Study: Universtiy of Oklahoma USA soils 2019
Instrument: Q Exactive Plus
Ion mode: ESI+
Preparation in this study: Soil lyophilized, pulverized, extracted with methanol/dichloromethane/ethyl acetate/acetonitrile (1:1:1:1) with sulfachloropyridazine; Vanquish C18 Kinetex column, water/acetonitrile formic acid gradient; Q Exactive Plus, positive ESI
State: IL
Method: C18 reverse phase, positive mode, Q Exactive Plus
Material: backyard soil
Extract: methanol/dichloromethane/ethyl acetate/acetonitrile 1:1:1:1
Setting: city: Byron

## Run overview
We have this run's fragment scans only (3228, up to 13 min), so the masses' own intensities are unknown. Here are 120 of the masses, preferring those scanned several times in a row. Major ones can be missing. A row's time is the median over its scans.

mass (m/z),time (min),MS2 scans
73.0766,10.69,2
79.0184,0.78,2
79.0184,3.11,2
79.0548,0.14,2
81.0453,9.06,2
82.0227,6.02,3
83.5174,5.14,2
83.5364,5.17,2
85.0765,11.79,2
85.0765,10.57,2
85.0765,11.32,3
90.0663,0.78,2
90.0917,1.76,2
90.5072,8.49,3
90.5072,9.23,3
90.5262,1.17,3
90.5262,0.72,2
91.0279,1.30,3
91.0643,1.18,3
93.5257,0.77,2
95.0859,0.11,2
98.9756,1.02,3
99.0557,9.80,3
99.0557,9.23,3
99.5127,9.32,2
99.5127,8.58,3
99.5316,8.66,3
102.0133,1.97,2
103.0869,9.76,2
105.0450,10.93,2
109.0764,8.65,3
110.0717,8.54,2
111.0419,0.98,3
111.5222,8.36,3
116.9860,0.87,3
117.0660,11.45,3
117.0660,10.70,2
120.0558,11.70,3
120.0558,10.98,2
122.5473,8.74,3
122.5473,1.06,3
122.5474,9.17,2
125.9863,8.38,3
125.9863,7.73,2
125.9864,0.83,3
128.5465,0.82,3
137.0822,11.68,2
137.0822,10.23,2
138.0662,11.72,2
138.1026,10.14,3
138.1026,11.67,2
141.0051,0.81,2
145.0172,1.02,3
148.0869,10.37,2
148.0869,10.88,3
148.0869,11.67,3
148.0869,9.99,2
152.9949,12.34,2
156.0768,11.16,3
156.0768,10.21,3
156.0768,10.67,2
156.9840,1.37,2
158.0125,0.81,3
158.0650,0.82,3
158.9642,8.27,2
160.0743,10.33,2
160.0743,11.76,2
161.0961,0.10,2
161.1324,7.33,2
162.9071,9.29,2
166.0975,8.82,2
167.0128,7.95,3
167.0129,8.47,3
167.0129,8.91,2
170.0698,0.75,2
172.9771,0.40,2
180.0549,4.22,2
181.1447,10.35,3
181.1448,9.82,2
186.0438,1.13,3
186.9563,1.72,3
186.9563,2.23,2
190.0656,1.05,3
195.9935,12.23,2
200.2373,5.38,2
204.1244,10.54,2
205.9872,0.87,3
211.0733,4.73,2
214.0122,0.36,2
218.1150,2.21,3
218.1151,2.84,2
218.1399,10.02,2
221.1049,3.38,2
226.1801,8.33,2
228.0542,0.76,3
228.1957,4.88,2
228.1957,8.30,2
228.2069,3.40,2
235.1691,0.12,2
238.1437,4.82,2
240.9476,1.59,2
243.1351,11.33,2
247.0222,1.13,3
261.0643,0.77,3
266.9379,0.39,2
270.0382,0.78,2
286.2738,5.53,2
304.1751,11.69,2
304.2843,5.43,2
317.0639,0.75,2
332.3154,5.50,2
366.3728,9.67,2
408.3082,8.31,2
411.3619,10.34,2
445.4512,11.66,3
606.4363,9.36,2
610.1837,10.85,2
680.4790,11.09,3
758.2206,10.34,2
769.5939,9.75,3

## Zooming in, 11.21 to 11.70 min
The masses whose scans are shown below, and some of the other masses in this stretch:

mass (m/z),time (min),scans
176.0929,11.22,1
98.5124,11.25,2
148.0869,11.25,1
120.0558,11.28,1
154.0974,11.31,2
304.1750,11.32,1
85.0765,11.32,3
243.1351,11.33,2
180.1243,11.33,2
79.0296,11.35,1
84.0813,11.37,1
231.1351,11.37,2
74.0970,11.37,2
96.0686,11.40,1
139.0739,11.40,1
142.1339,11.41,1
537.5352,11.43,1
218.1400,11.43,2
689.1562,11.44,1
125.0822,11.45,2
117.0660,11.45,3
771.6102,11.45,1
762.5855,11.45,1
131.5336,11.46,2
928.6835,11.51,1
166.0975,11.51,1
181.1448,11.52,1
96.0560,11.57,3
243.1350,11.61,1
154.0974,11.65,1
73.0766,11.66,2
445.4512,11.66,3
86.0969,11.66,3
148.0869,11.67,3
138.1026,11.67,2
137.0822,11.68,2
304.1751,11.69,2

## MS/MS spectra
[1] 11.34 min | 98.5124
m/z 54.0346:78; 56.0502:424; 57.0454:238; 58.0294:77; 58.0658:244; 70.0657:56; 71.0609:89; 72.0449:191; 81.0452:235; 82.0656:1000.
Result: Unassigned.

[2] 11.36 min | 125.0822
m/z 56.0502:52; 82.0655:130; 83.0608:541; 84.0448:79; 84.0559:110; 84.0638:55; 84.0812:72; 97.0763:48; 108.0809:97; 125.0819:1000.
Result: Fragments with one fitting formula: 108.0809 C7H10N+, 97.0763 C5H9N2+, 84.0812 C5H10N+, 84.0448 C4H6NO+, 83.0608 C4H7N2+, 82.0655 C5H8N+, 56.0502 C3H6N+. Tentative formulas, best first: C5H9N4+ 0.46.

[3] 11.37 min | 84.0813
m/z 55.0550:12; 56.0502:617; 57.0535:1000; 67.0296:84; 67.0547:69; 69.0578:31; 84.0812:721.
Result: C5H10N+; most likely C5H9N as [M+H]+. No structure assigned.

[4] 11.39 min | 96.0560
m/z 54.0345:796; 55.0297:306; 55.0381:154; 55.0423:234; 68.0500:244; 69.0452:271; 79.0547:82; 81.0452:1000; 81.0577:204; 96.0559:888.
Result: Tentative composition C4H6N3+.
Peaks: m/z 54.0345 C3H4N+ (CH2N2 lost); m/z 55.0297 C2H3N2+ (C2H3N lost); m/z 69.0452 C3H5N2+ (HCN lost); m/z 96.0559 C4H6N3+ precursor
Chance of each structure for C4H5N3 [M+H]+: 2-aminopyrimidine, Nc1ncccn1: 0.14; none of these: 0.86

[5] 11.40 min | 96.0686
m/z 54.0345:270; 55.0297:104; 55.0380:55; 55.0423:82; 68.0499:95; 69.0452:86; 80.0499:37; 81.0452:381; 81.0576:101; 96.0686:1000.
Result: Fragments with one fitting formula: 81.0452 C4H5N2+, 80.0499 C5H6N+, 69.0452 C3H5N2+, 68.0499 C4H6N+, 55.0297 C2H3N2+, 54.0345 C3H4N+.

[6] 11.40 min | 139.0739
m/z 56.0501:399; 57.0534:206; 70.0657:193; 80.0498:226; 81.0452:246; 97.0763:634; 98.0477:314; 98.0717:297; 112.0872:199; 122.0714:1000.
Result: Fragments with one fitting formula: 122.0714 C6H8N3+, 97.0763 C5H9N2+, 81.0452 C4H5N2+, 80.0498 C5H6N+, 70.0657 C4H8N+. Commonly read as 70.0657 (proline immonium), though other structures fit.

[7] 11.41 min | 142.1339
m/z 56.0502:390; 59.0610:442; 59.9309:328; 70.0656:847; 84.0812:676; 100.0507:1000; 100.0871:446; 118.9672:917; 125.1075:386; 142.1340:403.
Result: Composition C7H16N3+; not identified further.
Peaks: m/z 56.0502 C3H6N+ (C4H10N2 lost); m/z 59.0610 C2H7N2+ (C5H9N lost); m/z 70.0656 C4H8N+ (C3H8N2 lost); m/z 84.0812 C5H10N+ (C2H6N2 lost); m/z 100.0871 C4H10N3+ (C3H6 lost); m/z 125.1075 C7H13N2+ (NH3 lost); m/z 142.1340 C7H16N3+ precursor

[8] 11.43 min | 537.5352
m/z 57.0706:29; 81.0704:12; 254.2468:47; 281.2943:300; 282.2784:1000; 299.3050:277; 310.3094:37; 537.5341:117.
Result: Tentatively N-[2-(hexadecanoylamino)ethyl]hexadecanamide, CCCCCCCCCCCCCCCC(=O)NCCNC(=O)CCCCCCCCCCCCCCC or a related isomer (C34H68N2O2, [M+H]+). Likely class: Fatty Acyls.
Peaks: m/z 281.2943 C18H37N2+; m/z 282.2784 C18H36NO+; m/z 299.3050 C18H39N2O+; m/z 537.5341 C34H69N2O2+ precursor

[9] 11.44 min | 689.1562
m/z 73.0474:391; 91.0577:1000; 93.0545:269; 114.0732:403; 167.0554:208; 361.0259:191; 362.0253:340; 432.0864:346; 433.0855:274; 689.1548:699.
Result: Fragments with one fitting formula: 93.0545 C3H9O3+.

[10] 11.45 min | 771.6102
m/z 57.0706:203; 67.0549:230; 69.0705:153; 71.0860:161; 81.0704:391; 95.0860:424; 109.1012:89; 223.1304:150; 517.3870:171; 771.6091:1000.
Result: Tentative composition C46H84NaO7+.
Peaks: m/z 57.0706 C4H9+; m/z 67.0549 C5H7+; m/z 69.0705 C5H9+; m/z 71.0860 C5H11+; m/z 81.0704 C6H9+; m/z 95.0860 C7H11+; m/z 109.1012 C8H13+; m/z 223.1304 C11H20NaO3+; m/z 771.6091 C46H84NaO7+ precursor

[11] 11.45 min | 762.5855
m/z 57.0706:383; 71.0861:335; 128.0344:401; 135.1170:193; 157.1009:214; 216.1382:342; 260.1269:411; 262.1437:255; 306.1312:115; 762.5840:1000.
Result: Fragments with one fitting formula: 157.1009 C12H13+, 135.1170 C10H15+, 128.0344 C5H6NO3+, 71.0861 C5H11+, 57.0706 C4H9+.

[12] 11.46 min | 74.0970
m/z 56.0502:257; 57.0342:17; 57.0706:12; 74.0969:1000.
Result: Tentative composition C4H12N+.

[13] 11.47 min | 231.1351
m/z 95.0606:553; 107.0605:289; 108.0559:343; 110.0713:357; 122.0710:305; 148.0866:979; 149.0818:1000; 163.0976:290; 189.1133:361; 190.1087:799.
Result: Tentative formulas, best first: C11H15N6+ 0.71. Assuming C11H15N6+: assigned ions: 190.1087 C9H12N5+, 189.1133 C10H13N4+, 163.0976 C8H11N4+, 149.0818 C7H9N4+, 148.0866 C8H10N3+, 122.0710 C6H8N3+, 110.0713 C5H8N3+, 108.0559 C5H6N3+, 107.0605 C6H7N2+, 95.0606 C5H7N2+.

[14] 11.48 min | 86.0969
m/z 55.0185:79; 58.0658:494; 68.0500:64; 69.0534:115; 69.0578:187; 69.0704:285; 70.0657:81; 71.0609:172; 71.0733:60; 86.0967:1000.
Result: C5H12N+; most likely C5H11N as [M+H]+. No structure assigned.
Peaks: m/z 58.0658 C3H8N+ (C2H4 lost); m/z 69.0704 C5H9+ (NH3 lost); m/z 70.0657 C4H8N+ (CH4 lost); m/z 86.0967 C5H12N+ precursor

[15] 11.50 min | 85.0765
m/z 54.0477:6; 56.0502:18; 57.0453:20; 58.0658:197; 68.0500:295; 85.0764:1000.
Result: C4H9N2+; most likely C4H8N2 as [M+H]+. No structure assigned.
Peaks: m/z 56.0502 C3H6N+ (CH3N lost); m/z 57.0453 C2H5N2+ (C2H4 lost); m/z 58.0658 C3H8N+ (HCN lost); m/z 68.0500 C4H6N+ (NH3 lost); m/z 85.0764 C4H9N2+ precursor
Chance of each structure for C4H8N2 [M+H]+: 4-aminobutanenitrile, N#CCCCN: 0.06; 2-methylpropane-1,3-diimine, CC(C=N)C=N: 0.04; none of these: 0.90

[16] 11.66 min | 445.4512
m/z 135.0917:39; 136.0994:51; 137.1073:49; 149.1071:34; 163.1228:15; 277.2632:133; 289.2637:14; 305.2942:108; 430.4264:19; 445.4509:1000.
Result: Composition C30H57N2+; not identified further.
Peaks: m/z 135.0917 C8H11N2+; m/z 136.0994 C8H12N2+•; m/z 137.1073 C8H13N2+; m/z 149.1071 C9H13N2+; m/z 163.1228 C10H15N2+; m/z 277.2632 C18H33N2+; m/z 289.2637 C19H33N2+; m/z 305.2942 C20H37N2+; m/z 445.4509 C30H57N2+ precursor

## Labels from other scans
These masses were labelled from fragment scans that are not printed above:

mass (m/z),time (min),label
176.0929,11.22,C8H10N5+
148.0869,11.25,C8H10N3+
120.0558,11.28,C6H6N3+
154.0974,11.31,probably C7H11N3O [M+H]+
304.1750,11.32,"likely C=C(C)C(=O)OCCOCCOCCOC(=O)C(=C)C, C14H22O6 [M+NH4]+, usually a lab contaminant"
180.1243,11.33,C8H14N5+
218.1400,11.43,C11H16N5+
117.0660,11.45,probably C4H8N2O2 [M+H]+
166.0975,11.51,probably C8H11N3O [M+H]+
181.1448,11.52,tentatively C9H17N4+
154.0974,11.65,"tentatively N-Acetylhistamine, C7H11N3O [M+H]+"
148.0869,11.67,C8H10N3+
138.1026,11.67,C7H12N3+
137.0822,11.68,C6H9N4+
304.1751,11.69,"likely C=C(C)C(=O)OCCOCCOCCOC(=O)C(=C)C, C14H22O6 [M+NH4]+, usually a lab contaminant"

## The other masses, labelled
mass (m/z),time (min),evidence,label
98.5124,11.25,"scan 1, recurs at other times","no label (perhaps background, or a peak's tail)"
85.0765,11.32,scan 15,probably C4H8N2 [M+H]+
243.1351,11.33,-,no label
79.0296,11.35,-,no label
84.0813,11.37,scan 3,probably C5H9N [M+H]+
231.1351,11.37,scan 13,no label
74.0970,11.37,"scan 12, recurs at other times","tentatively C4H12N+ (perhaps background, or a peak's tail)"
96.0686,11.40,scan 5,no label
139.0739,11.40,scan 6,no label
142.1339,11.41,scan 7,C7H16N3+
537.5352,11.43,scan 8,"tentatively N-[2-(hexadecanoylamino)ethyl]hexadecanamide or an isomer, C34H68N2O2 [M+H]+, usually a lab contaminant"
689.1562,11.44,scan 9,no label
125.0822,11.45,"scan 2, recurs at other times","no label (perhaps background, or a peak's tail)"
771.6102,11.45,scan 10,tentatively C46H84NaO7+
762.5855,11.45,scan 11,no label
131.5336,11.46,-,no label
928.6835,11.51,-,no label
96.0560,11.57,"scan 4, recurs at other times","tentatively C4H6N3+ (perhaps background, or a peak's tail)"
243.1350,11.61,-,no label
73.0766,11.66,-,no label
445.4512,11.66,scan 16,C30H57N2+
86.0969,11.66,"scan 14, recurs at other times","probably C5H11N [M+H]+ (perhaps background, or a peak's tail)"